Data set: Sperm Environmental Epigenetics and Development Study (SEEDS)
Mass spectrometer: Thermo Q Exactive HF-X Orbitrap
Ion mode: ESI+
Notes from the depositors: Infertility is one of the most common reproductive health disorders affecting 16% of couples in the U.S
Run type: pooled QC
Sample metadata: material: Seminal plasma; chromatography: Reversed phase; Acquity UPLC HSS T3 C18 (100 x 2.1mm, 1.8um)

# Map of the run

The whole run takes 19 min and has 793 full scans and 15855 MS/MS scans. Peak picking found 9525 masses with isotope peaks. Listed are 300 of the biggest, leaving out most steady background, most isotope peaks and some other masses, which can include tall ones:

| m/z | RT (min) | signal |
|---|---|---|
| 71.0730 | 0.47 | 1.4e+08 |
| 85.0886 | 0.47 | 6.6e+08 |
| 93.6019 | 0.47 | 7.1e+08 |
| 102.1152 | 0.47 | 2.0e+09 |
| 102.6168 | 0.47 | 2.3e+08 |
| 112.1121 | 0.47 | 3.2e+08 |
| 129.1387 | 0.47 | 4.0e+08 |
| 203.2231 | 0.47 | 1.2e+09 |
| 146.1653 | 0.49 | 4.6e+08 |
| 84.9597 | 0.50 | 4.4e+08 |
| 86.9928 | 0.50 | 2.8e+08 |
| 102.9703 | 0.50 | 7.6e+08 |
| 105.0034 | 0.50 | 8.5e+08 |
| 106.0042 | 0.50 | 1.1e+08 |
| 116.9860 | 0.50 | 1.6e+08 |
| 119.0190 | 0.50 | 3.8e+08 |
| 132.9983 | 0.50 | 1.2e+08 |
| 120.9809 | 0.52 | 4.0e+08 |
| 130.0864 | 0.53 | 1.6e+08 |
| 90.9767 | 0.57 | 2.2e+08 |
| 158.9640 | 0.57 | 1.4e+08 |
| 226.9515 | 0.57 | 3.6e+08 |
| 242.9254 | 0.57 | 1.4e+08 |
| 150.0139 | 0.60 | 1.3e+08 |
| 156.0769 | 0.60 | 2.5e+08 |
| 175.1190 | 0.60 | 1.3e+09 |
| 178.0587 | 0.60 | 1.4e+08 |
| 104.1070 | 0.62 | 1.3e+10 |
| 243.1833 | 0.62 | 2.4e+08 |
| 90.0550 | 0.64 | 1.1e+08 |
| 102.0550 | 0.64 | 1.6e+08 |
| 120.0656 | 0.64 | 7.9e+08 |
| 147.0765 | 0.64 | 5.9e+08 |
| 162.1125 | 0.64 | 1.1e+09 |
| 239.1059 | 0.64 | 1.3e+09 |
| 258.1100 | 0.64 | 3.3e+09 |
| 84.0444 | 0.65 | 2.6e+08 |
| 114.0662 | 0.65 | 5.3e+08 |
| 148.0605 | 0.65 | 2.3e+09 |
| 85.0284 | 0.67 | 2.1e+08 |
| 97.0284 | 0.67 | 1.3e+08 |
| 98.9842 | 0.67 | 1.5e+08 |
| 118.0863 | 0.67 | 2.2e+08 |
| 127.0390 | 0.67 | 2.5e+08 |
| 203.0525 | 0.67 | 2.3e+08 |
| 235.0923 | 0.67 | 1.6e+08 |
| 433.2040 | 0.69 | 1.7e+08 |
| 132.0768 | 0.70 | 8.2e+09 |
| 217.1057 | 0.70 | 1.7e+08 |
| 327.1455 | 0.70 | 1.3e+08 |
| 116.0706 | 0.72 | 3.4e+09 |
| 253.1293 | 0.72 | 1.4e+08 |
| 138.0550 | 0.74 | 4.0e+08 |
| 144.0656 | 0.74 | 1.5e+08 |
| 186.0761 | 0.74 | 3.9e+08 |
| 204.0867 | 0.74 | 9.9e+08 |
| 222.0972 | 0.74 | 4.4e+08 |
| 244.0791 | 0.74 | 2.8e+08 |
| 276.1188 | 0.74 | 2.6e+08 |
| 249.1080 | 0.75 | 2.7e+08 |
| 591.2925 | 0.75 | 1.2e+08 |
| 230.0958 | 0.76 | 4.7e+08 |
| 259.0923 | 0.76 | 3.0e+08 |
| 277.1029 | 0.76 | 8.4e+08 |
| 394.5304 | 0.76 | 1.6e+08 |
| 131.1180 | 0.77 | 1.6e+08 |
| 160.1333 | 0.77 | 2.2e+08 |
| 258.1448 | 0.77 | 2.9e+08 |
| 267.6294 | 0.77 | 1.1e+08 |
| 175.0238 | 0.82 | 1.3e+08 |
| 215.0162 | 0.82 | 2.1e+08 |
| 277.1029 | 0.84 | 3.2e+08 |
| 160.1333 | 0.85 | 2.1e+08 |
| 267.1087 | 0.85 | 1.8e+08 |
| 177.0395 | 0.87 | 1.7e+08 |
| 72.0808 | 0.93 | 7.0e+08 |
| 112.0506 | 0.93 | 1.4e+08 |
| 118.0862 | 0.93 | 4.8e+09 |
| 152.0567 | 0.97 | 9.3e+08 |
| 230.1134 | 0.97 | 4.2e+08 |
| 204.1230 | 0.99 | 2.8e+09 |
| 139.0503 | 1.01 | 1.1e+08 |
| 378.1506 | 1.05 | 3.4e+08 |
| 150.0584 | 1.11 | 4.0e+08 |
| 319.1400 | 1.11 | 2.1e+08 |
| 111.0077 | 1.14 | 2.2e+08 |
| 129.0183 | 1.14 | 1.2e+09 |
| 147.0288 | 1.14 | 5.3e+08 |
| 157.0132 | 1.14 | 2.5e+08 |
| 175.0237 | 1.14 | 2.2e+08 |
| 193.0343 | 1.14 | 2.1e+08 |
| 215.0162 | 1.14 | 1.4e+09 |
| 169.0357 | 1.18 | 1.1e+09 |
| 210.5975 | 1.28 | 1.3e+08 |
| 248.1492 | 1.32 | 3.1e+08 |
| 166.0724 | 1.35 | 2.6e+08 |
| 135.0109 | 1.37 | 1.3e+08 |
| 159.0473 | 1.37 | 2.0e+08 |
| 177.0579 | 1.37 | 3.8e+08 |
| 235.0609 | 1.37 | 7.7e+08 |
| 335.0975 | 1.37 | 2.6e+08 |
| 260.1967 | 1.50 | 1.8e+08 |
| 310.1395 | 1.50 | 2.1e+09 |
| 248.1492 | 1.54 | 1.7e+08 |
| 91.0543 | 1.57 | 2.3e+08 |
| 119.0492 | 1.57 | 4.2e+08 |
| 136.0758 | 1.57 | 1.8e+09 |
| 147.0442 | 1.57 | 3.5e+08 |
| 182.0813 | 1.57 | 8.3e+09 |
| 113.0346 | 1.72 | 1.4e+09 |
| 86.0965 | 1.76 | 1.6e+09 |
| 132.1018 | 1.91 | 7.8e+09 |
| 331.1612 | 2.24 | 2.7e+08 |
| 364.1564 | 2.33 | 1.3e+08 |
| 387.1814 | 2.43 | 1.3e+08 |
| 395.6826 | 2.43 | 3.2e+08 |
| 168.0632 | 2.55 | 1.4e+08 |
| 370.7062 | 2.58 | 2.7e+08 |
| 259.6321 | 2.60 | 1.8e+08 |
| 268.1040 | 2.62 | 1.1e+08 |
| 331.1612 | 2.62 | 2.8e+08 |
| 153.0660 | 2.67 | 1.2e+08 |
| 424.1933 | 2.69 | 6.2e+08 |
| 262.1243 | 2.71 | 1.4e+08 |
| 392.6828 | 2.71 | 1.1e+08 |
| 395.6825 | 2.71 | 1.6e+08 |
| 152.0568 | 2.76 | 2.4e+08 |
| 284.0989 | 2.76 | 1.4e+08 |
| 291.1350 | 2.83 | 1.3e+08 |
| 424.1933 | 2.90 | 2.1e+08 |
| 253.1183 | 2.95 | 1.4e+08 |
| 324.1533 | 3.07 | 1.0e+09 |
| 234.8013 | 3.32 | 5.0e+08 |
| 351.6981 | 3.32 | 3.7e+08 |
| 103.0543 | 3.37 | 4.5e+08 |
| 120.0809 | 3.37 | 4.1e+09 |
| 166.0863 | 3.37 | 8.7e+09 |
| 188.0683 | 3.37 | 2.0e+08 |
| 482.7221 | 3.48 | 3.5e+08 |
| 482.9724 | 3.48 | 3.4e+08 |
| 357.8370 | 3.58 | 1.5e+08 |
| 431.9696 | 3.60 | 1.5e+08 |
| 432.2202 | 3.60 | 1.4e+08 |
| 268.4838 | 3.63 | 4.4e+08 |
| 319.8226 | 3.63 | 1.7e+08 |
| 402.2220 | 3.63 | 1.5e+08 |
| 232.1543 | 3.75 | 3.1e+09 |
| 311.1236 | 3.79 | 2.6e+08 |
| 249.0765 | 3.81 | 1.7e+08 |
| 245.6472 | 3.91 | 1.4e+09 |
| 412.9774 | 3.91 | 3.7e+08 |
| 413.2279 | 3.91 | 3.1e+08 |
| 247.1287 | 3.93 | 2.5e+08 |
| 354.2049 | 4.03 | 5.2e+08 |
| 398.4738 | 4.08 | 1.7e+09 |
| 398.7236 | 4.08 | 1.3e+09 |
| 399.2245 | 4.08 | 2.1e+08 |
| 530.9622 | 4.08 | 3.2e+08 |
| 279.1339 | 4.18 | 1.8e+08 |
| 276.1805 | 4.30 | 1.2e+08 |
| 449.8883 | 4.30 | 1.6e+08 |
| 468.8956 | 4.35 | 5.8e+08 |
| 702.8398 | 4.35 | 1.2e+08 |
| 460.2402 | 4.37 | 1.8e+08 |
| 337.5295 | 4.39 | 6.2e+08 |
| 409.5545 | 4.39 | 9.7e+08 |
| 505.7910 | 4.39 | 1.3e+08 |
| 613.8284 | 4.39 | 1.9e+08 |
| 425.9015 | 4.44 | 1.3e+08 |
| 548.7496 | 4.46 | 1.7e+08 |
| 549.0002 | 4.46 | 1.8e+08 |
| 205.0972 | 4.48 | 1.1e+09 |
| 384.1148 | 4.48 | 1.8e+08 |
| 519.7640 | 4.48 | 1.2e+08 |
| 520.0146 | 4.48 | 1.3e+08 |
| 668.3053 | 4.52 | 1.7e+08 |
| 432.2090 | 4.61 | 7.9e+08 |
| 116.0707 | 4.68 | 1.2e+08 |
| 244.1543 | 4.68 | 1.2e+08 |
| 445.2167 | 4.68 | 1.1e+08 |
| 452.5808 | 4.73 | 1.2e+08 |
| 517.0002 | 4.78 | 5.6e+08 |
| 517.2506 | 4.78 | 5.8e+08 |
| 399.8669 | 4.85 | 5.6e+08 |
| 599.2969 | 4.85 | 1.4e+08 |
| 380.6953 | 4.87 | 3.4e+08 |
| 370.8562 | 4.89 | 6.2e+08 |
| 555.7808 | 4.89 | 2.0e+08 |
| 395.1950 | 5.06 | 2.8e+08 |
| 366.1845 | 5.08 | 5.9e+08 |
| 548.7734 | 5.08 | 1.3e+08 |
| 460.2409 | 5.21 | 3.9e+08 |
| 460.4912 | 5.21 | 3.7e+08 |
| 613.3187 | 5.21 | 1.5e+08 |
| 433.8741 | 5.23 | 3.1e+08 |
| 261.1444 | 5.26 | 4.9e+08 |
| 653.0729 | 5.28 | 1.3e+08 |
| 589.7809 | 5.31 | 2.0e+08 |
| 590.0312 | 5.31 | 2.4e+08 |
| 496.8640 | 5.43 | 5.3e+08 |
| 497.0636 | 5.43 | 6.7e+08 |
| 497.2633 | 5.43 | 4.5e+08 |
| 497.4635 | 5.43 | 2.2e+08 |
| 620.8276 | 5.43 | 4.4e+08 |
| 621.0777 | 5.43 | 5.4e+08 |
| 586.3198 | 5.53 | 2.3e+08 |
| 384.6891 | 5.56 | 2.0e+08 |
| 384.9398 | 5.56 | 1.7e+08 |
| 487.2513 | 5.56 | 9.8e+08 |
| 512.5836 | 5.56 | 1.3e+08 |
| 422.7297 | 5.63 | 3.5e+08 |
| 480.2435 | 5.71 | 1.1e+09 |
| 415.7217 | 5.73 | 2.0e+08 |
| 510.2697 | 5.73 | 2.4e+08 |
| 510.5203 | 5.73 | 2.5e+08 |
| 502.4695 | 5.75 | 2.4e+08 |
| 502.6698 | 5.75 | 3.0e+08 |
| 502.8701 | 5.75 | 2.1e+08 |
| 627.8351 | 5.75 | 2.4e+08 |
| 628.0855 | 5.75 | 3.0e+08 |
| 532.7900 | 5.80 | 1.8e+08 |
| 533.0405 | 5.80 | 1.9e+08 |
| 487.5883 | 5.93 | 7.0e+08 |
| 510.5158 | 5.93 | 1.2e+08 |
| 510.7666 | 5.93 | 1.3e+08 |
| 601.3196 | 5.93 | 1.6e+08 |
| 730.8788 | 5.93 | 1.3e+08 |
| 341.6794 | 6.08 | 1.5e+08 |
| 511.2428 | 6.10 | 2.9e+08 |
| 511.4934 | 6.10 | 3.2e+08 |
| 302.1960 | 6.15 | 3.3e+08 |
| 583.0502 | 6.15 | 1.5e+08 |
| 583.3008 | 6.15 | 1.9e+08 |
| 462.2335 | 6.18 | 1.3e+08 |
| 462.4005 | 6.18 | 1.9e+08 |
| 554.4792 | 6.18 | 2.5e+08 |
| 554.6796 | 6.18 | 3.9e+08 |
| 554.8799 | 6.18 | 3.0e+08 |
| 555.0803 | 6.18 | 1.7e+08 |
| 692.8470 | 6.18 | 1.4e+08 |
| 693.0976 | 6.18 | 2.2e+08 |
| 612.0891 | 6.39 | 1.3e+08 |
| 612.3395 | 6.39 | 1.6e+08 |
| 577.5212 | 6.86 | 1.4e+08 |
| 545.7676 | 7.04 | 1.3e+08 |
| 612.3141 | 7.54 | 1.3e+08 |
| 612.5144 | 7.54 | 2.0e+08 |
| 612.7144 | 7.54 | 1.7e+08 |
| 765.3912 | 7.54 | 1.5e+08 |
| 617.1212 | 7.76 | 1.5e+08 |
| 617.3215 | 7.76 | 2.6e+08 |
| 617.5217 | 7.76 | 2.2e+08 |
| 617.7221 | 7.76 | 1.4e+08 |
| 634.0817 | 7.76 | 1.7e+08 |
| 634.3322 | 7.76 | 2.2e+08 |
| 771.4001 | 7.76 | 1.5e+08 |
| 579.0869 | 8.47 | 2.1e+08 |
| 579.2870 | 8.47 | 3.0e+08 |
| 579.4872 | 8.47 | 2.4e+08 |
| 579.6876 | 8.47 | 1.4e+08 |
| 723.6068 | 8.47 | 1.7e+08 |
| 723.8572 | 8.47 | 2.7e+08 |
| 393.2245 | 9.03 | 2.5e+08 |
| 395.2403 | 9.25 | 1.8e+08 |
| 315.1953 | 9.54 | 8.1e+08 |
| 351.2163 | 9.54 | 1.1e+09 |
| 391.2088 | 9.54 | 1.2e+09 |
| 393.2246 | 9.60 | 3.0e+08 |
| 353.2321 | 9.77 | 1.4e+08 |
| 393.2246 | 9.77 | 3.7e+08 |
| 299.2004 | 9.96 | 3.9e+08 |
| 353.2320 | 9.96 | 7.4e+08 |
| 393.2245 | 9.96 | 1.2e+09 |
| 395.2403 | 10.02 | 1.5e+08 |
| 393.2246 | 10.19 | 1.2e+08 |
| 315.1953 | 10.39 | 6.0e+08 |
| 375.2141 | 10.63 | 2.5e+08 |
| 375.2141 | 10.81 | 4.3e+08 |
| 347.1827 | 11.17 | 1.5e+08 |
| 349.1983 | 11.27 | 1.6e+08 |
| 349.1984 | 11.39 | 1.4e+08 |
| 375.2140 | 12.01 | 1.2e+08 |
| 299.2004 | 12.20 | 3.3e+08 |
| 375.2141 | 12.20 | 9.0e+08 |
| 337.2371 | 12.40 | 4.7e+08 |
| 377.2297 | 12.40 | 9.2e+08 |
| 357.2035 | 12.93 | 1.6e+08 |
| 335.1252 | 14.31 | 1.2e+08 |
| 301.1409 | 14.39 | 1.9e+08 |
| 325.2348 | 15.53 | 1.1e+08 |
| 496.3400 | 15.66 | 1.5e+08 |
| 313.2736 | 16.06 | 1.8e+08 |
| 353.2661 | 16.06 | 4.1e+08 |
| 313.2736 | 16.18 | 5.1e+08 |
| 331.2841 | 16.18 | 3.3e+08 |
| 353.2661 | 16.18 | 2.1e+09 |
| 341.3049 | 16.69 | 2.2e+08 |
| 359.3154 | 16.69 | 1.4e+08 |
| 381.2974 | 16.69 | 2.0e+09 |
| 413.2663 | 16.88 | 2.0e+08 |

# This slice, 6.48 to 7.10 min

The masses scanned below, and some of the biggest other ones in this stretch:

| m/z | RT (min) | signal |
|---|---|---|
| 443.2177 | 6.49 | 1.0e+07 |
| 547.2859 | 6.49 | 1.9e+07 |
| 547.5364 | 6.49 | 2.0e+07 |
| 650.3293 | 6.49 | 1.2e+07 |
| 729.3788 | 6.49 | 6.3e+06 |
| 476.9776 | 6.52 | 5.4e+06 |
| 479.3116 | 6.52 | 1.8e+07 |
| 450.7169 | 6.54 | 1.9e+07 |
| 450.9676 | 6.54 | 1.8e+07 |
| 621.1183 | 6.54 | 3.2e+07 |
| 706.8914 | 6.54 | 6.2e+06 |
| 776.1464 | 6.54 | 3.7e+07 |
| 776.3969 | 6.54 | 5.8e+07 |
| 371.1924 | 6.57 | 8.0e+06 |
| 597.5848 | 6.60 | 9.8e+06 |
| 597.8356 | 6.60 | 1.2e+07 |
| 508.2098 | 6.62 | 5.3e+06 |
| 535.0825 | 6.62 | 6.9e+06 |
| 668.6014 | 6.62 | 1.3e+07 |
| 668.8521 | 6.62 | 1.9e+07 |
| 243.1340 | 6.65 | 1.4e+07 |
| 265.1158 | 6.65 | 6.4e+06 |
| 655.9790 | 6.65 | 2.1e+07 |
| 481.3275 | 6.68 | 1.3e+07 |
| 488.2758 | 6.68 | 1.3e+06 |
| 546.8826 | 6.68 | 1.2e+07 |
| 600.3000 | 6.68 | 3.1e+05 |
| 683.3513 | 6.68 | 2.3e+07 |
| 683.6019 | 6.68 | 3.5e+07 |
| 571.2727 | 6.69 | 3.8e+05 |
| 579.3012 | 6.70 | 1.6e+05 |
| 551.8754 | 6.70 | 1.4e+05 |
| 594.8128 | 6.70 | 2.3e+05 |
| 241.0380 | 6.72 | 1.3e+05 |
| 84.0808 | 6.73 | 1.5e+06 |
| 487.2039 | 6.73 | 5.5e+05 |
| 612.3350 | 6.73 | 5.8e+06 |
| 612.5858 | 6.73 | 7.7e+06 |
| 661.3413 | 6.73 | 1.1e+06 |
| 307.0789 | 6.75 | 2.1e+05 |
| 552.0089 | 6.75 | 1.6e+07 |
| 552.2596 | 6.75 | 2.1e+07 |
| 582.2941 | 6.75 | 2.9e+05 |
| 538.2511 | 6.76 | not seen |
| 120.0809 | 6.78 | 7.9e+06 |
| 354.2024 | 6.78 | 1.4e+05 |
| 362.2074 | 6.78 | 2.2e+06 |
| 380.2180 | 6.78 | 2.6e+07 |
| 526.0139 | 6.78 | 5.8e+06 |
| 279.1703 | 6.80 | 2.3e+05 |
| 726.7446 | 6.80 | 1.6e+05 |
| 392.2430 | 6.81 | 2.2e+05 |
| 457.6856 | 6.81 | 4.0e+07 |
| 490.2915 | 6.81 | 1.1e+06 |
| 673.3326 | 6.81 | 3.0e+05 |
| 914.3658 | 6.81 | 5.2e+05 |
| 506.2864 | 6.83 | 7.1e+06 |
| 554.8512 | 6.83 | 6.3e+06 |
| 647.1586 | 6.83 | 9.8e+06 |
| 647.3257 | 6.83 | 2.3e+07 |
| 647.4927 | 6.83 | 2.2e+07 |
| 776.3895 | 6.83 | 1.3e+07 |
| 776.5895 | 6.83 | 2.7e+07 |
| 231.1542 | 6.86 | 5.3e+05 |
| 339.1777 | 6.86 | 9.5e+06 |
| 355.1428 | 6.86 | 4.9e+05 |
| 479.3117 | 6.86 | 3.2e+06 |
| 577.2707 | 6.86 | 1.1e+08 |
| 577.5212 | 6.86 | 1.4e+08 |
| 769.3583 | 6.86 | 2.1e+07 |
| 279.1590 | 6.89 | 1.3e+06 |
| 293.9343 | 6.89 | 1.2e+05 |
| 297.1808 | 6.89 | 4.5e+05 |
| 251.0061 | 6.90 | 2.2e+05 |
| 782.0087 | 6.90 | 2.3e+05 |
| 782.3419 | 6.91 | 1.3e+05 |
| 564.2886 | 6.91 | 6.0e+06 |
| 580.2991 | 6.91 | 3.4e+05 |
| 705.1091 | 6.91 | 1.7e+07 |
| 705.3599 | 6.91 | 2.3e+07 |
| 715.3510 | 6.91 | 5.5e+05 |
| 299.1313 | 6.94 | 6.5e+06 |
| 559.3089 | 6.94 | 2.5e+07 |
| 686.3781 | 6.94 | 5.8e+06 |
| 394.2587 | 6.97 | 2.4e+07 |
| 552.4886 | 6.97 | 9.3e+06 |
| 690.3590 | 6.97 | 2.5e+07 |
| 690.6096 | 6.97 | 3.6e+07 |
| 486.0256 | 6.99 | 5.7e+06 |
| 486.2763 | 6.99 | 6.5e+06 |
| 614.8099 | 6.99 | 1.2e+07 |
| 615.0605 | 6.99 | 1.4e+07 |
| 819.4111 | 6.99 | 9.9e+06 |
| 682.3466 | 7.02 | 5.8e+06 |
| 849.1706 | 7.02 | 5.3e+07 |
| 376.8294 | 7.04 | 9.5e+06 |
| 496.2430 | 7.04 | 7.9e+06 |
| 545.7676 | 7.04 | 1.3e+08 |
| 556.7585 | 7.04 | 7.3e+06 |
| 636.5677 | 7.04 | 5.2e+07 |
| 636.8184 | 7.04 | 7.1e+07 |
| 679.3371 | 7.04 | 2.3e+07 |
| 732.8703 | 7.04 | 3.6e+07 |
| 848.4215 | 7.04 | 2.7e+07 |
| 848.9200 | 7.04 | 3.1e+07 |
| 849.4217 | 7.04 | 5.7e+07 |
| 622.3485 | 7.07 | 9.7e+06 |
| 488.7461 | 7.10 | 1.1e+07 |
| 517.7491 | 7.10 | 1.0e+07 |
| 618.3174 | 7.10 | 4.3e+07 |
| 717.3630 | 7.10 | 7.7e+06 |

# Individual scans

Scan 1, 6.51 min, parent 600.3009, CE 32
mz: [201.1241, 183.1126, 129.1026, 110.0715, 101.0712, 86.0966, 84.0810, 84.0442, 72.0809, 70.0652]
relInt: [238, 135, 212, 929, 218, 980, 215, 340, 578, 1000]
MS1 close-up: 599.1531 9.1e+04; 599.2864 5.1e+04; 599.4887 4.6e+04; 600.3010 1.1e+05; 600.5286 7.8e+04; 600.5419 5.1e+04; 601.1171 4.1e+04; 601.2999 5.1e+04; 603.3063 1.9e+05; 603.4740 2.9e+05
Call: Fragments with one fitting formula: 129.1026 C6H13N2O+, 110.0715 C5H8N3+, 101.0712 C4H9N2O+, 86.0966 C5H12N+, 84.0810 C5H10N+, 84.0442 C4H6NO+, 72.0809 C4H10N+, 70.0652 C4H8N+. Commonly read as 110.0715 (histidine immonium), 86.0966 (leucine or isoleucine immonium), 84.0810 (lysine or pipecolate immonium), though other structures fit. Formula: undetermined. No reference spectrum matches. The spectrum may be mixed.

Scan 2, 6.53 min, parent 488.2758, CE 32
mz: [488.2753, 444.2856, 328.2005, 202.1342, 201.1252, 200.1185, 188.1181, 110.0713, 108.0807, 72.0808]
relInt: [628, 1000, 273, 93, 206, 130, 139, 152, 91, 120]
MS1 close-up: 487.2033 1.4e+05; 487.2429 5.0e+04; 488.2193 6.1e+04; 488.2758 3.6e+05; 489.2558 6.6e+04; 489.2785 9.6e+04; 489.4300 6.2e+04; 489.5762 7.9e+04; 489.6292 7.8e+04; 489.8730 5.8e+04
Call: Best ion formula, uncertain: C26H38N3O6+. Another ion of the same compound would help confirm this. Confidence 0.82.
Assigned peaks: 72.0808 = C4H10N+; 108.0807 = C7H10N+; 110.0713 = C5H8N3+; 188.1181 = C11H14N3+; 200.1185 = C12H14N3+; 201.1252 = C12H15N3+•; 202.1342 = C12H16N3+; 328.2005 = C16H28N2O5+•; 444.2856 = C25H38N3O4+ (loss of CO2); 488.2753 = precursor

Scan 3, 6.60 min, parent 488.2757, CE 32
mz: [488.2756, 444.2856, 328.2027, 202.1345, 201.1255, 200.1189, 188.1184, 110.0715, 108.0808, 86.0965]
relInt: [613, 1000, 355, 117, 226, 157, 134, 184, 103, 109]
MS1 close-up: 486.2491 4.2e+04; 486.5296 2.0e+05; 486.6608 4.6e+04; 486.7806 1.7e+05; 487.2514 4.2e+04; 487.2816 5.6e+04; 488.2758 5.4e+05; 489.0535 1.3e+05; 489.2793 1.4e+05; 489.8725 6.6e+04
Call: Best ion formula, uncertain: C26H38N3O6+. Another ion of the same compound would help confirm this. Confidence 0.85.
Assigned peaks: 86.0965 = C5H12N+; 108.0808 = C7H10N+; 110.0715 = C5H8N3+; 188.1184 = C11H14N3+; 200.1189 = C12H14N3+; 201.1255 = C12H15N3+•; 202.1345 = C12H16N3+; 328.2027 = C19H26N3O2+; 444.2856 = C25H38N3O4+ (loss of CO2); 488.2756 = precursor

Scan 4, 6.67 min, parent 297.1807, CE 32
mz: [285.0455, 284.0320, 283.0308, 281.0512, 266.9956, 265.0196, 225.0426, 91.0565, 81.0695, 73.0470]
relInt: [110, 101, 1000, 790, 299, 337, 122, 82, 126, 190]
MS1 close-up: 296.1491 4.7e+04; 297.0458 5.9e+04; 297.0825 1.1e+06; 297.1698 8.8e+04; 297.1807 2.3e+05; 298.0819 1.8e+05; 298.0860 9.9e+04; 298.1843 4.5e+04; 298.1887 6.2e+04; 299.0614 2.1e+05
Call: Likely magnesium adduct ion: MgC17H25N2O+. Confidence 0.96. The spectrum may be mixed.

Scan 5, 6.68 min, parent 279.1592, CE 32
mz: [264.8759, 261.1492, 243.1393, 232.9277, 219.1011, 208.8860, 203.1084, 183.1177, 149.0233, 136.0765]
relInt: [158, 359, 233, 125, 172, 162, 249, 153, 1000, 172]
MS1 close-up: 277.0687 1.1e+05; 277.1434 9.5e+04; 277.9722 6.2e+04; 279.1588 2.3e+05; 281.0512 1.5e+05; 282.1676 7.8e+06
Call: Ion formula C16H23O4+; adduct and structure open. Confidence 0.98. Likely class: Benzene and substituted derivatives.
Candidates for C16H22O4 [M+H]+, with the chance of each: 0.13 Octyl hydrogen phthalate, CCCCCCCCOC(=O)c1ccccc1C(=O)O; 0.05 Diisobutyl phthalate, CC(C)COC(=O)c1ccccc1C(=O)OCC(C)C; 0.04 MEHP, CCCCC(CC)COC(=O)c1ccccc1C(=O)O; 0.04 Dibutyl phthalate, CCCCOC(=O)c1ccccc1C(=O)OCCCC; 0.74 not listed
Assigned peaks: 149.0233 = C8H5O3+; 183.1177 = C14H15+; 219.1011 = C13H15O3+ (loss of C3H8O); 261.1492 = C16H21O3+ (loss of H2O)

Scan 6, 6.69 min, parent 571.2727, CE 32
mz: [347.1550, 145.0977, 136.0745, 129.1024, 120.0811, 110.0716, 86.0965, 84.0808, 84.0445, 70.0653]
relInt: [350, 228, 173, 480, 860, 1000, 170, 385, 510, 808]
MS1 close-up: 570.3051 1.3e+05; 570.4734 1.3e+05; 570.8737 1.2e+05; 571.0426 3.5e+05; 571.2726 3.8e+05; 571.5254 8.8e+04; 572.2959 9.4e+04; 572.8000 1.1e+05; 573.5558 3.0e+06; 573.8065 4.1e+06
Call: Fragments with one fitting formula: 145.0977 C6H13N2O2+, 129.1024 C6H13N2O+, 120.0811 C8H10N+, 110.0716 C5H8N3+, 86.0965 C5H12N+, 84.0808 C5H10N+, 84.0445 C4H6NO+, 70.0653 C4H8N+. Commonly read as 120.0811 (phenylalanine immonium), 110.0716 (histidine immonium), 86.0965 (leucine or isoleucine immonium), though other structures fit. Candidate ion formulas, none certain: C24H39N6O10+ 0.50. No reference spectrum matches. The spectrum may be mixed.

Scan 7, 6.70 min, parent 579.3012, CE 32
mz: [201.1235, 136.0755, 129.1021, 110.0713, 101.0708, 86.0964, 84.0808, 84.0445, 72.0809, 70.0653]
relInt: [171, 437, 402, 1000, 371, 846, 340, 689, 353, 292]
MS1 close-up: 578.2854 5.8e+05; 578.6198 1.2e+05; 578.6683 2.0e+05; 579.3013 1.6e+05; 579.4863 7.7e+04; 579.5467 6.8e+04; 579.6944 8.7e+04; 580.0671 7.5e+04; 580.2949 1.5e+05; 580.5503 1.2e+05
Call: Fragments with one fitting formula: 136.0755 C8H10NO+, 129.1021 C6H13N2O+, 110.0713 C5H8N3+, 101.0708 C4H9N2O+, 86.0964 C5H12N+, 84.0808 C5H10N+, 84.0445 C4H6NO+, 72.0809 C4H10N+, 70.0653 C4H8N+. Commonly read as 136.0755 (tyrosine immonium), 110.0713 (histidine immonium), 86.0964 (leucine or isoleucine immonium), though other structures fit. Formula: undetermined. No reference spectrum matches. The spectrum may be mixed.

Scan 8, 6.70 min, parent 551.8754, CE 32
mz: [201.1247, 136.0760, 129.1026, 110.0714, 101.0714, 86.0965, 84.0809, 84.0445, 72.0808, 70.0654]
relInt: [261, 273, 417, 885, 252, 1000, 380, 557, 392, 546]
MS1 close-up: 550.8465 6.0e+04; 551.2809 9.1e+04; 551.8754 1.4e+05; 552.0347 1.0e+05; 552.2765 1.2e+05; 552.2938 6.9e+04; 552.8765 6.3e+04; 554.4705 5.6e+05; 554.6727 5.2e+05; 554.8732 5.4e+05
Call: Fragments with one fitting formula: 136.0760 C8H10NO+, 129.1026 C6H13N2O+, 110.0714 C5H8N3+, 101.0714 C4H9N2O+, 86.0965 C5H12N+, 84.0809 C5H10N+, 84.0445 C4H6NO+, 72.0808 C4H10N+, 70.0654 C4H8N+. Commonly read as 136.0760 (tyrosine immonium), 110.0714 (histidine immonium), 86.0965 (leucine or isoleucine immonium), though other structures fit. Formula: undetermined. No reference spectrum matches. The spectrum may be mixed.

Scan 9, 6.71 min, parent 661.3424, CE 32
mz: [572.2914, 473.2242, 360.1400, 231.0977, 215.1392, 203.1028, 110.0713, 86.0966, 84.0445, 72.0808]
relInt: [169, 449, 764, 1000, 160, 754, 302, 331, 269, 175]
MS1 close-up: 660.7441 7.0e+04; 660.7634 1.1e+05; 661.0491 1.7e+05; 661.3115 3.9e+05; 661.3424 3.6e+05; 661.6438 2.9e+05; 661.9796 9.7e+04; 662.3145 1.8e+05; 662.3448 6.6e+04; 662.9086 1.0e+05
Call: Tentatively CCC(C)C(NC(=O)C(CCC(=O)O)NC(=O)C(CCC(=O)O)NC(=O)C(NC(=O)C(N)C(C)C)C(C)O)C(=O)NC(C)C(=O)O or a related isomer (C28H48N6O12, [M+H]+). Confidence 0.51. Likely class: Carboxylic acids and derivatives. The spectrum may be mixed.
Candidates for C28H48N6O12 [M+H]+, with the chance of each: 0.04 CC(C)CC(NC(=O)C(CCC(=O)O)NC(=O)C(CCC(=O)O)NC(=O)C(N)C(C)O)C(=O)NC(C(=O)NC(C)C(=O)O)C(C)C (in silico); 0.04 CCC(C)C(NC(=O)C(CCC(=O)O)NC(=O)C(CCC(=O)O)NC(=O)C(NC(=O)C(N)C(C)C)C(C)O)C(=O)NC(C)C(=O)O; 0.03 CCC(C)C(NC(=O)C(CCC(=O)O)NC(=O)C(CCC(=O)O)NC(=O)C(N)C(C)O)C(=O)NC(C(=O)NC(C)C(=O)O)C(C)C (in silico); 0.89 not listed
Assigned peaks: 72.0808 = C4H10N+; 84.0445 = C4H6NO+; 86.0966 = C5H12N+; 110.0713 = C5H8N3+; 203.1028 = C8H15N2O4+; 215.1392 = C10H19N2O3+; 231.0977 = C9H15N2O5+; 360.1400 = C14H22N3O8+; 473.2242 = C20H33N4O9+; 572.2914 = C25H42N5O10+ (loss of C3H7NO2)

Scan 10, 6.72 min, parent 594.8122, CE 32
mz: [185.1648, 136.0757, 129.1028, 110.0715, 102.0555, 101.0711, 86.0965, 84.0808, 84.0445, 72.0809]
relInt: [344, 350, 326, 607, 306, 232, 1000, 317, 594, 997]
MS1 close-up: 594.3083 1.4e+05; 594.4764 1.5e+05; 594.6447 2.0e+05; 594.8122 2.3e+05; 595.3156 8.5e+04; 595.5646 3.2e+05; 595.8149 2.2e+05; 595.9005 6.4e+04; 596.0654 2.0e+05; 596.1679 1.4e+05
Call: Fragments with one fitting formula: 136.0757 C8H10NO+, 129.1028 C6H13N2O+, 110.0715 C5H8N3+, 102.0555 C4H8NO2+, 101.0711 C4H9N2O+, 86.0965 C5H12N+, 84.0808 C5H10N+, 84.0445 C4H6NO+, 72.0809 C4H10N+. Commonly read as 136.0757 (tyrosine immonium), 110.0715 (histidine immonium), 86.0965 (leucine or isoleucine immonium), though other structures fit. Formula: undetermined. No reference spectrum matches. The spectrum may be mixed.

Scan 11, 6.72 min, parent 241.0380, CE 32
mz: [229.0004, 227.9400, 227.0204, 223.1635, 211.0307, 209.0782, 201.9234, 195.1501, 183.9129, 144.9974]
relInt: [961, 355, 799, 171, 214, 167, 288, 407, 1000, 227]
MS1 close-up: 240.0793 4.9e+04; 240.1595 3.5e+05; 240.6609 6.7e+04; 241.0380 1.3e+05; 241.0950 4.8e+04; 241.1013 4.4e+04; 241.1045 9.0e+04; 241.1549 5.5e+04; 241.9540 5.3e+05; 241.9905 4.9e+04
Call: Reads as metal adduct ion. Confidence 0.59. The spectrum may be mixed.

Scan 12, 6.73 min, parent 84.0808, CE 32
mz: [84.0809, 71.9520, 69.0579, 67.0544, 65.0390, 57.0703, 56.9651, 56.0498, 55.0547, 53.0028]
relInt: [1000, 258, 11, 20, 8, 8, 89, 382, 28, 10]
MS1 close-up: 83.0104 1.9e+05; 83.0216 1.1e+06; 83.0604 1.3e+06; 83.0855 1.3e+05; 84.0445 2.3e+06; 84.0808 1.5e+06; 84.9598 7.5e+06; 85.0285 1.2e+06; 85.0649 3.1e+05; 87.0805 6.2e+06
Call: Ion formula C5H10N+; adduct and structure open. May be an in-source fragment. Confidence 1.00.
Assigned peaks: 55.0547 = C4H7+ (loss of CH3N); 56.0498 = C3H6N+ (loss of C2H4); 67.0544 = C5H7+ (loss of NH3); 84.0809 = precursor

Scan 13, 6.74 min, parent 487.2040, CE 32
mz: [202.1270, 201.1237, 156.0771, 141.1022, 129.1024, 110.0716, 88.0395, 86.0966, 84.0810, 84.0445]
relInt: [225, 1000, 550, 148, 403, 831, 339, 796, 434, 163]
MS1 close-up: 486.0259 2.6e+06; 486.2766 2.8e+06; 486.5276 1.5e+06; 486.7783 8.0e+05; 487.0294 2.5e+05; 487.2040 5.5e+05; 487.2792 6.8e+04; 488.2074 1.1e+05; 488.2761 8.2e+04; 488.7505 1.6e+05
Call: Ion C20H31N4O10+, likely [M+H]+ of C20H30N4O10; structure open. This scan alone may not settle the call. Confidence 0.71. The spectrum may be mixed.
Assigned peaks: 84.0445 = C4H6NO+; 84.0810 = C5H10N+; 86.0966 = C5H12N+; 88.0395 = C3H6NO2+; 110.0716 = C5H8N3+; 129.1024 = C6H13N2O+; 141.1022 = C7H13N2O+; 156.0771 = C6H10N3O2+; 201.1237 = C9H17N2O3+

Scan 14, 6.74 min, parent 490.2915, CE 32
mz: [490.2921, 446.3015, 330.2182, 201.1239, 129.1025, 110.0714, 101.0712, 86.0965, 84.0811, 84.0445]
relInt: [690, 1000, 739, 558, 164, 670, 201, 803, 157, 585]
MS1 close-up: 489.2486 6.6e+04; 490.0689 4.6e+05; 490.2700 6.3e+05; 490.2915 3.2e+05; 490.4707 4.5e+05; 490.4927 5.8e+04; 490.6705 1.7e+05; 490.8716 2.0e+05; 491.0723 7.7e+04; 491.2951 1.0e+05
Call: Ion formula C26H40N3O6+; adduct and structure open. May be an in-source fragment. Confidence 0.93.
Assigned peaks: 84.0445 = C4H6NO+; 84.0811 = C5H10N+; 86.0965 = C5H12N+; 101.0712 = C4H9N2O+; 110.0714 = C5H8N3+; 129.1025 = C6H13N2O+; 201.1239 = C9H17N2O3+; 330.2182 = C19H28N3O2+; 446.3015 = C25H40N3O4+ (loss of CO2); 490.2921 = precursor

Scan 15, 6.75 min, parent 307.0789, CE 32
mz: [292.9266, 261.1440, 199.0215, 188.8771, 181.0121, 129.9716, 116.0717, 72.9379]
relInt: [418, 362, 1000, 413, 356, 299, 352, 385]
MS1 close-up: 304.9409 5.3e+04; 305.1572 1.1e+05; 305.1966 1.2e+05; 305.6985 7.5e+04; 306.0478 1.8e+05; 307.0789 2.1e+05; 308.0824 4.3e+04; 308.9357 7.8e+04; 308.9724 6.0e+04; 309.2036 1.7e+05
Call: Best ion formula, uncertain: C13H16NaO7+. This scan alone may not settle the call.

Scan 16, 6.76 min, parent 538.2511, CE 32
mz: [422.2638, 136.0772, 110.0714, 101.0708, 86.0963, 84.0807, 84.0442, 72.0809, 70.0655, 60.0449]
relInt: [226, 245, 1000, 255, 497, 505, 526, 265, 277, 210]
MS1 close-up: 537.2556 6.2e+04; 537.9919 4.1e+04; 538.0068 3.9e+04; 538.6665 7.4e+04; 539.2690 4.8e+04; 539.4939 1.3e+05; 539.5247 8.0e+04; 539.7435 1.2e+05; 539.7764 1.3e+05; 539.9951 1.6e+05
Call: Ion C24H36N5O9+, likely [M+H]+ of C24H35N5O9; structure open. Confidence 0.75.
Assigned peaks: 60.0449 = C2H6NO+; 70.0655 = C4H8N+; 72.0809 = C4H10N+; 84.0442 = C4H6NO+; 84.0807 = C5H10N+; 86.0963 = C5H12N+; 101.0708 = C4H9N2O+; 110.0714 = C5H8N3+; 422.2638 = C22H36N3O5+

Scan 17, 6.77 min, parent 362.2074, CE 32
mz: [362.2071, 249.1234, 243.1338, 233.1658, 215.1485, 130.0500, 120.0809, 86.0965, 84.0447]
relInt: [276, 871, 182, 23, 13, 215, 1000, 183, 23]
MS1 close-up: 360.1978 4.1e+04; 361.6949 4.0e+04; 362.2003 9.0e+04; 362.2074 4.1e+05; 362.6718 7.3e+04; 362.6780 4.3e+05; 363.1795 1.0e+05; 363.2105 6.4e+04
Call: Best ion formula, uncertain: C19H28N3O4+. Confidence 0.66. The spectrum may be mixed.
Assigned peaks: 86.0965 = C5H12N+; 120.0809 = C8H10N+; 130.0500 = C5H8NO3+; 243.1338 = C11H19N2O4+; 249.1234 = C13H17N2O3+; 362.2071 = precursor

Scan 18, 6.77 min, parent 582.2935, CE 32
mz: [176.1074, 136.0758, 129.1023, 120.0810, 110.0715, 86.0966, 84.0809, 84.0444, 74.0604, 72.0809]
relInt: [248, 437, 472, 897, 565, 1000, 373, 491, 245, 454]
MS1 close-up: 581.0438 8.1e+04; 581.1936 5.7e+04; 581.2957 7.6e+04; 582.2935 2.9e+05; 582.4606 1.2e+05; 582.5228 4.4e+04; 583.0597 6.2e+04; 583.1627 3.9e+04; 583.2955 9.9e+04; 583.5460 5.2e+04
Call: Ion C24H42N6NaO9+, likely [M+Na]+ of C24H42N6O9; structure open. The selected precursor is its M+1 isotope peak. Confidence 0.80.

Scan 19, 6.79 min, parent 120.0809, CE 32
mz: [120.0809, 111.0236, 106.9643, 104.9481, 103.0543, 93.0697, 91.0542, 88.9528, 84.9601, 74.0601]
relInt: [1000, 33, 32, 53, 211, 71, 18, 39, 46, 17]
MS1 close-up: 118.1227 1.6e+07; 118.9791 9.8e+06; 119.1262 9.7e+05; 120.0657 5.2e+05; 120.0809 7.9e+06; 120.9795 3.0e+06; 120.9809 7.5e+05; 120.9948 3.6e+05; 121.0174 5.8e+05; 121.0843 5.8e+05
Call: Ion formula C8H10N+; adduct and structure open. Confidence 1.00. Likely class: Organonitrogen compounds. May be an in-source fragment.
Assigned peaks: 91.0542 = C7H7+ (loss of CH3N); 93.0697 = C7H9+ (loss of HCN); 103.0543 = C8H7+ (loss of NH3); 120.0809 = precursor

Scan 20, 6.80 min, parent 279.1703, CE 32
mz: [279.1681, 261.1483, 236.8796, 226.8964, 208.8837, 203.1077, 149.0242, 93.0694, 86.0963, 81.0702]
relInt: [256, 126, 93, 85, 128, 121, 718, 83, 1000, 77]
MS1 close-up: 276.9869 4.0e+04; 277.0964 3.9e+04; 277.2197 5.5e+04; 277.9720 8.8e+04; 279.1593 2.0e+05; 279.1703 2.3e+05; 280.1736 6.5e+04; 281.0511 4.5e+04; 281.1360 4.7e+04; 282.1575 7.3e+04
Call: Ion C15H23N2O3+, likely [M+H]+ of C15H22N2O3; structure open. Confidence 0.94. Likely class: Carboxylic acids and derivatives.
Candidates for C15H22N2O3 [M+H]+, with the chance of each: 0.17 H-Ile-Phe, CCC(C)C(N)C(=O)NC(Cc1ccccc1)C(=O)O; 0.06 H-Leu-Phe-OH, CC(C)CC(N)C(=O)NC(Cc1ccccc1)C(=O)O; 0.77 not listed
Assigned peaks: 81.0702 = C6H9+; 86.0963 = C5H12N+; 93.0694 = C7H9+; 149.0242 = C8H5O3+; 203.1077 = C13H15O2+ (loss of C2H8N2O); 279.1681 = precursor

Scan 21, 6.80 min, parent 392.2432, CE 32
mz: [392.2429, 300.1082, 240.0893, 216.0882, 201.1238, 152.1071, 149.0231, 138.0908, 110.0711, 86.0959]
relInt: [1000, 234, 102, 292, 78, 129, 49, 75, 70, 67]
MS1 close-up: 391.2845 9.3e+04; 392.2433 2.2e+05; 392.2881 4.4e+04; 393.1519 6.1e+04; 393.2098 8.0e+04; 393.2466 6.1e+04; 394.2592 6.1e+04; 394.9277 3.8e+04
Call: Best ion formula, uncertain: C22H34NO5+. This scan alone may not settle the call.

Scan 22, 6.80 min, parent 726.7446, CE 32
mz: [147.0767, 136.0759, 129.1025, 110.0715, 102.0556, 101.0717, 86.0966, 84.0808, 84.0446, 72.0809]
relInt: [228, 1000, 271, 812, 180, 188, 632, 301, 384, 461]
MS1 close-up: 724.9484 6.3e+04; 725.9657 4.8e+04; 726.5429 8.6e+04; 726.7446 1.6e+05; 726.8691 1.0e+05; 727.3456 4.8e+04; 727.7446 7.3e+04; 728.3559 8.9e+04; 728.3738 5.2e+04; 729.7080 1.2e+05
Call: Fragments with one fitting formula: 147.0767 C5H11N2O3+, 136.0759 C8H10NO+, 129.1025 C6H13N2O+, 110.0715 C5H8N3+, 102.0556 C4H8NO2+, 86.0966 C5H12N+, 84.0808 C5H10N+, 84.0446 C4H6NO+, 72.0809 C4H10N+. Commonly read as 136.0759 (tyrosine immonium), 110.0715 (histidine immonium), 86.0966 (leucine or isoleucine immonium), though other structures fit. Formula: undetermined. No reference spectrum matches. The spectrum may be mixed.

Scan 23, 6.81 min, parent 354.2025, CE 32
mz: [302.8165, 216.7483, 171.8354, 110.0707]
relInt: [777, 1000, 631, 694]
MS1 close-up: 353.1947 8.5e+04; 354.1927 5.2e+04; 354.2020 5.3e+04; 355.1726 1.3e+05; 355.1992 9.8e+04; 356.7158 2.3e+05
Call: Best ion formula, uncertain: C17H28N3O5+. May be an in-source fragment. Some main peaks are unassigned, so the spectrum may be mixed. The spectrum may be mixed.

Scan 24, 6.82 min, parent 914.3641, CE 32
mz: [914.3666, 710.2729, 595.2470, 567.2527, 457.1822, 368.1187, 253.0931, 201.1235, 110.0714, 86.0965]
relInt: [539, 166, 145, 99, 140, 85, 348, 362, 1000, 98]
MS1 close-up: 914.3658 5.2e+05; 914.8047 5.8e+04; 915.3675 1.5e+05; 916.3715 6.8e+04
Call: Fragments with one fitting formula: 110.0714 C5H8N3+, 86.0965 C5H12N+. Commonly read as 110.0714 (histidine immonium), though other structures fit. Formula: undetermined. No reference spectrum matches.

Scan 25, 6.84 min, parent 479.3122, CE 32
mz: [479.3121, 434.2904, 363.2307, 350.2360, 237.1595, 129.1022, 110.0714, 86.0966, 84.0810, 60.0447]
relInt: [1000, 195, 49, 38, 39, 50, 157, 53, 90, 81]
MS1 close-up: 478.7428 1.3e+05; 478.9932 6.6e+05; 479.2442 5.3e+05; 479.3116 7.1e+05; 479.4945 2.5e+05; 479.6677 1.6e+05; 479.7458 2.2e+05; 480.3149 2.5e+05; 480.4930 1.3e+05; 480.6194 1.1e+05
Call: Ion formula C26H43N2O6+; adduct and structure open. Confidence 0.97.
Assigned peaks: 60.0447 = C2H6NO+; 84.0810 = C5H10N+; 86.0966 = C5H12N+; 129.1022 = C6H13N2O+; 237.1595 = C13H21N2O2+; 350.2360 = C23H30N2O+•; 434.2904 = C25H40NO5+ (loss of CH3NO); 479.3121 = precursor

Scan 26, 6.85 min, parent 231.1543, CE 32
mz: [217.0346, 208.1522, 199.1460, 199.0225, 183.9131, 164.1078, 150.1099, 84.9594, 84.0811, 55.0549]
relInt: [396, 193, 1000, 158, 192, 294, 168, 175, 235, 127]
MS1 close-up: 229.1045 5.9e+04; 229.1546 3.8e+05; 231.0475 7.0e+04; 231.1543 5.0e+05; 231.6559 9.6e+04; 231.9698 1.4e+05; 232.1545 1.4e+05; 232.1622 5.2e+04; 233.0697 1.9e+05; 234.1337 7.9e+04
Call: Fragments with one fitting formula: 84.0811 C5H10N+. Commonly read as 84.0811 (lysine or pipecolate immonium), though other structures fit. Formula: undetermined. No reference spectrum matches.

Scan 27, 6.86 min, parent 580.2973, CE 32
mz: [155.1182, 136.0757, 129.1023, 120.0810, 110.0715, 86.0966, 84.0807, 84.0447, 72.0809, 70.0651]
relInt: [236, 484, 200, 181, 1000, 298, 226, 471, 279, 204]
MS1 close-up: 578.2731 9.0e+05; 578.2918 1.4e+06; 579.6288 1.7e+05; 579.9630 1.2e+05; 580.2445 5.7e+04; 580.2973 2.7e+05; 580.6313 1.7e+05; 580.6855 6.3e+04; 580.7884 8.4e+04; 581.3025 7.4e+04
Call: Fragments with one fitting formula: 155.1182 C8H15N2O+, 136.0757 C8H10NO+, 129.1023 C6H13N2O+, 120.0810 C8H10N+, 110.0715 C5H8N3+, 86.0966 C5H12N+, 84.0807 C5H10N+, 84.0447 C4H6NO+, 72.0809 C4H10N+, 70.0651 C4H8N+. Commonly read as 136.0757 (tyrosine immonium), 120.0810 (phenylalanine immonium), 110.0715 (histidine immonium), though other structures fit. Formula: undetermined. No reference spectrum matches. The spectrum may be mixed.

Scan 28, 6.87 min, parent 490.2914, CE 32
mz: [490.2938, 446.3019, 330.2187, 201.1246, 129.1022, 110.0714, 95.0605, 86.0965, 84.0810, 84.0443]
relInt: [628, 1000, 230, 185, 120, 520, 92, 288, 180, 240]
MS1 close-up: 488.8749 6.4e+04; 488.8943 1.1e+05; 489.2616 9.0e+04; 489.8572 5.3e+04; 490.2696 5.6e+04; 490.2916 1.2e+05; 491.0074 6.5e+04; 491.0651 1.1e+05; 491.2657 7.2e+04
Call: Ion formula C26H40N3O6+; adduct and structure open. May be an in-source fragment. Confidence 0.96.
Assigned peaks: 84.0443 = C4H6NO+; 84.0810 = C5H10N+; 86.0965 = C5H12N+; 95.0605 = C5H7N2+; 110.0714 = C5H8N3+; 129.1022 = C6H13N2O+; 330.2187 = C19H28N3O2+; 446.3019 = C25H40N3O4+ (loss of CO2); 490.2938 = precursor

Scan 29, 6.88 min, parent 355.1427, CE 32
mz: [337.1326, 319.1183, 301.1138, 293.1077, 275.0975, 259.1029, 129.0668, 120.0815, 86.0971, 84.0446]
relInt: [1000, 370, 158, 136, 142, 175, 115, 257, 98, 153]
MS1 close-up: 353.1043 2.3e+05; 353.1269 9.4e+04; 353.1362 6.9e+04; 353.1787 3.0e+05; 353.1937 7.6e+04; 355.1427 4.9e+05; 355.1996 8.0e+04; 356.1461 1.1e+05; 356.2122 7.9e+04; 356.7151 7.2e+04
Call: Precursor loses H2O to 337.1326. Fragments with one fitting formula: 120.0815 C8H10N+, 86.0971 C5H12N+, 84.0446 C4H6NO+. Commonly read as 120.0815 (phenylalanine immonium), 84.0446 (glutamate or glutamine fragment), though other structures fit. Formula: undetermined. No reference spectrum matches.

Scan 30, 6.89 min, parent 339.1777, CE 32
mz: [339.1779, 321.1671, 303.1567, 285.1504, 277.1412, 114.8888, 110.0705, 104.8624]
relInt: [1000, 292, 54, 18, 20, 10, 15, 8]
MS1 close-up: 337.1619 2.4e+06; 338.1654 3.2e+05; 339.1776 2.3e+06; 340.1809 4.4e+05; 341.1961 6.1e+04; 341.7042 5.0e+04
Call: Ion formula C16H28NaO6+; adduct and structure open. Confidence 0.95.
Candidates for C16H28O6 [M+Na]+, with the chance of each: 0.20 CC(O)CCCC(O)C=CC1C(O)CC(O)C1CCC(=O)O; 0.09 2,3,4,5-tetranor-thromboxane B1, CCCCCC(O)C=CC1OC(O)CC(O)C1CCC(=O)O; 0.71 not listed
Assigned peaks: 277.1412 = C14H22NaO4+ (loss of C2H6O2); 321.1671 = C16H26NaO5+ (loss of H2O); 339.1779 = precursor

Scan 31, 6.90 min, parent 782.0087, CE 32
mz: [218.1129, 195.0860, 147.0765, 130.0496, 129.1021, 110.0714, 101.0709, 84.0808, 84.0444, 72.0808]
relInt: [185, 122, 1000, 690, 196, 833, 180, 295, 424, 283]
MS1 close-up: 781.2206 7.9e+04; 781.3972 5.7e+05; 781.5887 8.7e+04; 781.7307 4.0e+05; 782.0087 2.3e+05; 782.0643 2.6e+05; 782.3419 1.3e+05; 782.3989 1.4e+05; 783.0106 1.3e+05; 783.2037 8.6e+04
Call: Fragments with one fitting formula: 147.0765 C5H11N2O3+, 130.0496 C5H8NO3+, 129.1021 C6H13N2O+, 110.0714 C5H8N3+, 101.0709 C4H9N2O+, 84.0808 C5H10N+, 84.0444 C4H6NO+, 72.0808 C4H10N+. Commonly read as 110.0714 (histidine immonium), 84.0808 (lysine or pipecolate immonium), 84.0444 (glutamate or glutamine fragment), though other structures fit. Formula: undetermined. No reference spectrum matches. The spectrum may be mixed.

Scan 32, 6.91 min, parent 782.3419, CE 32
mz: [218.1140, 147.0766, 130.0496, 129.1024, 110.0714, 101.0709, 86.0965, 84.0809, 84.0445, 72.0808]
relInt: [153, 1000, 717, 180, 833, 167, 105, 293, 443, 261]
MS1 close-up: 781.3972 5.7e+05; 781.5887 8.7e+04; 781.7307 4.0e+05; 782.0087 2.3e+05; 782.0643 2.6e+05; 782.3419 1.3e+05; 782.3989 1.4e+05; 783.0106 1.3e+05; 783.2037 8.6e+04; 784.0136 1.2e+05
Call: Fragments with one fitting formula: 147.0766 C5H11N2O3+, 130.0496 C5H8NO3+, 129.1024 C6H13N2O+, 110.0714 C5H8N3+, 101.0709 C4H9N2O+, 86.0965 C5H12N+, 84.0809 C5H10N+, 84.0445 C4H6NO+, 72.0808 C4H10N+. Commonly read as 110.0714 (histidine immonium), 84.0809 (lysine or pipecolate immonium), 84.0445 (glutamate or glutamine fragment), though other structures fit. Formula: undetermined. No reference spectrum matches. The spectrum may be mixed.

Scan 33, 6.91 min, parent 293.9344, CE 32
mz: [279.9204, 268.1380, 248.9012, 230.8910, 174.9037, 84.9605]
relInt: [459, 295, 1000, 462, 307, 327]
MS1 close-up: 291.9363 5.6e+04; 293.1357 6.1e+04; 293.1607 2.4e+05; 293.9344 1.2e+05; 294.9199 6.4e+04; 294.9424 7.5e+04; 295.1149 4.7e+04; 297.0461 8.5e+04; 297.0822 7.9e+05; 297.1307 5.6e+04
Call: Reads as inorganic or metal-containing ion. Confidence 0.80.

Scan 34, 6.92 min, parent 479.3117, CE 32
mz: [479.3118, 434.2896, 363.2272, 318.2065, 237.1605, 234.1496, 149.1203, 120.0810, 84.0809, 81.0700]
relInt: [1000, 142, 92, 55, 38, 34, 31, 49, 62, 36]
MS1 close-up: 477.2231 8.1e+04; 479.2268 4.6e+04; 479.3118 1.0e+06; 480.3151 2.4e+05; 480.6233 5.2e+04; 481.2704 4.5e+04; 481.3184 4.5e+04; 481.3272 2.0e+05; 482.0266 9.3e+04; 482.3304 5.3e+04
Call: Ion formula C26H43N2O6+; adduct and structure open. Confidence 0.97. Likely class: Carboxylic acids and derivatives.
Assigned peaks: 81.0700 = C6H9+; 84.0809 = C5H10N+; 120.0810 = C8H10N+; 149.1203 = C10H15N+•; 234.1496 = C14H20NO2+; 237.1605 = C13H21N2O2+; 318.2065 = C19H28NO3+; 363.2272 = C20H31N2O4+; 434.2896 = C25H40NO5+ (loss of CH3NO); 479.3118 = precursor

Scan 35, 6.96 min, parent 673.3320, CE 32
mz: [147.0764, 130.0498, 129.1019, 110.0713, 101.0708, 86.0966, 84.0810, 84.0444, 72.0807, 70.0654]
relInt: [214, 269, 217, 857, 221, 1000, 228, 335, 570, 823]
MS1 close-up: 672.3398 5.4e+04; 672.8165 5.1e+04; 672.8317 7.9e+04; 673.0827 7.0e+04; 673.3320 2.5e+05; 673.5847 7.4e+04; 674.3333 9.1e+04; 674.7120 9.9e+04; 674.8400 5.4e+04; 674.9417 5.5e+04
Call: Fragments with one fitting formula: 147.0764 C5H11N2O3+, 130.0498 C5H8NO3+, 129.1019 C6H13N2O+, 110.0713 C5H8N3+, 101.0708 C4H9N2O+, 86.0966 C5H12N+, 84.0810 C5H10N+, 84.0444 C4H6NO+, 72.0807 C4H10N+, 70.0654 C4H8N+. Commonly read as 110.0713 (histidine immonium), 86.0966 (leucine or isoleucine immonium), 84.0810 (lysine or pipecolate immonium), though other structures fit. Formula: undetermined. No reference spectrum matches. The spectrum may be mixed.

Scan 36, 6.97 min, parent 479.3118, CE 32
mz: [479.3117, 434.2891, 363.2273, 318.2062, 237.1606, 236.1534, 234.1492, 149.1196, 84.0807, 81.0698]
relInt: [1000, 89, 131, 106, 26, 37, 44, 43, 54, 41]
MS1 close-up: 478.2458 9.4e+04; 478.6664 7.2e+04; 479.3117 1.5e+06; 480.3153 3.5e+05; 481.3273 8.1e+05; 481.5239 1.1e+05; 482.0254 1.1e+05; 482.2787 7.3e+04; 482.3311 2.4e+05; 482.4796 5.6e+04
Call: Ion formula C26H43N2O6+; adduct and structure open. Confidence 0.93.
Assigned peaks: 81.0698 = C6H9+; 84.0807 = C5H10N+; 149.1196 = C10H15N+•; 234.1492 = C14H20NO2+; 237.1606 = C13H21N2O2+; 318.2062 = C19H28NO3+; 363.2273 = C20H31N2O4+; 434.2891 = C25H40NO5+ (loss of CH3NO); 479.3117 = precursor

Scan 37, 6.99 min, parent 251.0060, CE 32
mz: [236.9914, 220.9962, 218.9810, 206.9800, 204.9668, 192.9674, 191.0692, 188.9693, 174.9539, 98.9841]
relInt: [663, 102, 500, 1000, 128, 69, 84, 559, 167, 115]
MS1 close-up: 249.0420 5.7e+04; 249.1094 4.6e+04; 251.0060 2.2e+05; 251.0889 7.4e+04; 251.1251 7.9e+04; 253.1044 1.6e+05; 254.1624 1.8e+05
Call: Reads as inorganic or metal-containing ion. Confidence 0.80.

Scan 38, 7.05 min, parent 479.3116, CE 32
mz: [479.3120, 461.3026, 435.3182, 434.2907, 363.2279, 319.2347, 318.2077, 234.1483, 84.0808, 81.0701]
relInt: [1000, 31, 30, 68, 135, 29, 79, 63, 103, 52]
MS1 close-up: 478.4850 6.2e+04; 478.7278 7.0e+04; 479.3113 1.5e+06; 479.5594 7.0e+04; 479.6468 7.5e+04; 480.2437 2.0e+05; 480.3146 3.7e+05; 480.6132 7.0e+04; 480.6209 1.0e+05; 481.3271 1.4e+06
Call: Ion formula C26H43N2O6+; adduct and structure open. Confidence 0.93.
Assigned peaks: 81.0701 = C6H9+; 84.0808 = C5H10N+; 234.1483 = C14H20NO2+; 318.2077 = C19H28NO3+; 363.2279 = C20H31N2O4+; 434.2907 = C25H40NO5+ (loss of CH3NO); 461.3026 = C26H41N2O5+ (loss of H2O); 479.3120 = precursor

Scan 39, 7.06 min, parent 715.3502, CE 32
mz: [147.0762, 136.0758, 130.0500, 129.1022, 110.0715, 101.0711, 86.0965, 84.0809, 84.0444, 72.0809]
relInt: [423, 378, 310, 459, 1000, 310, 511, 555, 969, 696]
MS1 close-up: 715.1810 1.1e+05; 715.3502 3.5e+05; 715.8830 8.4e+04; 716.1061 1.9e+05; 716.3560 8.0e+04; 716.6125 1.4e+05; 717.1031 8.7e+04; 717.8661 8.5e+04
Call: Fragments with one fitting formula: 147.0762 C5H11N2O3+, 136.0758 C8H10NO+, 130.0500 C5H8NO3+, 129.1022 C6H13N2O+, 110.0715 C5H8N3+, 101.0711 C4H9N2O+, 86.0965 C5H12N+, 84.0809 C5H10N+, 84.0444 C4H6NO+, 72.0809 C4H10N+. Commonly read as 136.0758 (tyrosine immonium), 110.0715 (histidine immonium), 86.0965 (leucine or isoleucine immonium), though other structures fit. Candidate ion formulas, none certain: C31H51N6O13+ 0.08. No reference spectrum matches.

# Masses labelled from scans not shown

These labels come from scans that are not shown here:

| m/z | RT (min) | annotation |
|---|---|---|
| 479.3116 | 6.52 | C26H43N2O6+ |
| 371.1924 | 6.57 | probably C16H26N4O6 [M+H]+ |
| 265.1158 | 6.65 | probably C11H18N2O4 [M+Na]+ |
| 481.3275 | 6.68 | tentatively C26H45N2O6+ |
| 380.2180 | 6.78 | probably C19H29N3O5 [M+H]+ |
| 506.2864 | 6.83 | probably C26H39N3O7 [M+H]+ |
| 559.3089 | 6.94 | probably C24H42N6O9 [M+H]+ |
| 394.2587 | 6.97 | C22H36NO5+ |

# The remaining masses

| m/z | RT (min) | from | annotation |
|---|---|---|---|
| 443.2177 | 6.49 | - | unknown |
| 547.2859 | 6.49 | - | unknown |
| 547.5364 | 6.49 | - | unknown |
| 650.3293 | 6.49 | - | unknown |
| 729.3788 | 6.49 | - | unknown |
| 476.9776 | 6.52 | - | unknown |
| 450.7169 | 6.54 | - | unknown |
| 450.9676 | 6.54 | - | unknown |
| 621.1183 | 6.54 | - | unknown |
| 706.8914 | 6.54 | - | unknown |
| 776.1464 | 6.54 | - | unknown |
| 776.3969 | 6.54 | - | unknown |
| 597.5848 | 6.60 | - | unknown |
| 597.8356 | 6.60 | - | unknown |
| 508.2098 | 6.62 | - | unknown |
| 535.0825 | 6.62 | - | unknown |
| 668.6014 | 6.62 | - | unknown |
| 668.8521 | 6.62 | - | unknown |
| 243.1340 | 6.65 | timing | probably [M+H]+ of the molecule that gives 265.1158 (C11H18N2O4) |
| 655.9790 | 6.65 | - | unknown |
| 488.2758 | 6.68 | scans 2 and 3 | tentatively C26H38N3O6+ |
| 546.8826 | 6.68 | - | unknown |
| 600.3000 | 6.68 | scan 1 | unknown |
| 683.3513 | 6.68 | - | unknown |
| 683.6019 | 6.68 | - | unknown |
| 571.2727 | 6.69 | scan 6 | unknown |
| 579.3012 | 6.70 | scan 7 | unknown |
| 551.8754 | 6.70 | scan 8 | unknown |
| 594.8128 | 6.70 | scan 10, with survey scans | probably an isotope peak of 594.1437 |
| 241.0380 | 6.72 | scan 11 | probably a metal adduct ion |
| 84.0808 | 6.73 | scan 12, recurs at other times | C5H10N+ (perhaps background, or a peak's tail) |
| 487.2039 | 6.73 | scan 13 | probably C20H30N4O10 [M+H]+ (the spectrum may be mixed) |
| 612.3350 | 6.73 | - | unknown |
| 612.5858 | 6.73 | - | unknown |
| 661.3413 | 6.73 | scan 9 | tentatively CCC(C)C(NC(=O)C(CCC(=O)O)NC(=O)C(CCC(=O)O)NC(=O)C(NC(=O)C(N)C(C)C)C(C)O)C(=O)NC(C)C(=O)O or an isomer, C28H48N6O12 [M+H]+ (the spectrum may be mixed) |
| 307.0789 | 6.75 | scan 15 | tentatively C13H16NaO7+ |
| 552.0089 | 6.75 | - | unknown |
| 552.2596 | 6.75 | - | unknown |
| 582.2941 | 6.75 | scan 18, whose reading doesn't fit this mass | unknown |
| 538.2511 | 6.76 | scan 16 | probably C24H35N5O9 [M+H]+ (not in the survey scan, so doubtful) |
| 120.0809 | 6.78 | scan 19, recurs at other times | C8H10N+ (perhaps background, or a peak's tail) |
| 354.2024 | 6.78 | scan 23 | tentatively C17H28N3O5+ (the spectrum may be mixed) |
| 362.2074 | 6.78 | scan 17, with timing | probably [M+H-H2O]+ of the molecule that gives 380.2180 (C19H29N3O5) |
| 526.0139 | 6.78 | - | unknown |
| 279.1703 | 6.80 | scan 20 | probably C15H22N2O3 [M+H]+ |
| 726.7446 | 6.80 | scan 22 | unknown |
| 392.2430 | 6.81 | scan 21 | tentatively C22H34NO5+ |
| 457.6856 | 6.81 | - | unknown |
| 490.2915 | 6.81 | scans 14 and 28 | probably C26H40N3O6+ |
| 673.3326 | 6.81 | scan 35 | unknown |
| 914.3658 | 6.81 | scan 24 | unknown |
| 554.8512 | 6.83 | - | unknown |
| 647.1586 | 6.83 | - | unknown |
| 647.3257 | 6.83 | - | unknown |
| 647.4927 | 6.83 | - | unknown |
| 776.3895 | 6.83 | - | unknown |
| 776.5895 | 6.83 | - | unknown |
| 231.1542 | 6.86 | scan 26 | unknown |
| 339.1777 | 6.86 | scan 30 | C16H28NaO6+ |
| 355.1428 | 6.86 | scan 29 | unknown |
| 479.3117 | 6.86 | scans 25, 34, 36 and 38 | C26H43N2O6+ |
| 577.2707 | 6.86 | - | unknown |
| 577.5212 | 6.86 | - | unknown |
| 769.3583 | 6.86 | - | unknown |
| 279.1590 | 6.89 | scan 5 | C16H23O4+ |
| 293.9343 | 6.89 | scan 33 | probably an inorganic or metal-containing ion |
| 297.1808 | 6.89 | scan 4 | probably a magnesium adduct ion |
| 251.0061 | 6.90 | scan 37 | probably an inorganic or metal-containing ion |
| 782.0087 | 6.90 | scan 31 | unknown |
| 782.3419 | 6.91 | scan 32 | unknown |
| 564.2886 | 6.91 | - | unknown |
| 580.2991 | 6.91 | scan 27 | unknown |
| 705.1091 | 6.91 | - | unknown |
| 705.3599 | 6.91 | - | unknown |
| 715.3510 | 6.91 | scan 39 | unknown |
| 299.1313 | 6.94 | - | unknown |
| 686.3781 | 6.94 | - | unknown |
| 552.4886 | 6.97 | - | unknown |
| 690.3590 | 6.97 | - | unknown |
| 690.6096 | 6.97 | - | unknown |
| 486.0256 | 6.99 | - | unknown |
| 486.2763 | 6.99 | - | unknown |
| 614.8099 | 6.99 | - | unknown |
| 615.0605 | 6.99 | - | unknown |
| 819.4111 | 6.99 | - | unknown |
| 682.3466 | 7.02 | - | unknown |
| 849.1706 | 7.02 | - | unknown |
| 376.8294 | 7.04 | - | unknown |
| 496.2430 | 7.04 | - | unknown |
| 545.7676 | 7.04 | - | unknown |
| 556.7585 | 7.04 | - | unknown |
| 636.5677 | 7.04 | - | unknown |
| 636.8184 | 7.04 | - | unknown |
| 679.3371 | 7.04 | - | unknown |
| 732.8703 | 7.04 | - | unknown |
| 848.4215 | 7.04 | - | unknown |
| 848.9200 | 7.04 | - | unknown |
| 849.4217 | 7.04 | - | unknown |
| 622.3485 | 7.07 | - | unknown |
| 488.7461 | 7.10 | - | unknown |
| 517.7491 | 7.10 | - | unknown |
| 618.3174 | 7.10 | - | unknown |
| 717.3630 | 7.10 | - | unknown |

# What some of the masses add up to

- At 6.65 min, 2 masses probably come from one molecule, C11H18N2O4: 265.1158 [M+Na]+ and 243.1340 [M+H]+.
- At 6.78 min, 2 masses probably come from one molecule, C19H29N3O5: 380.2180 [M+H]+ and 362.2074 [M+H-H2O]+.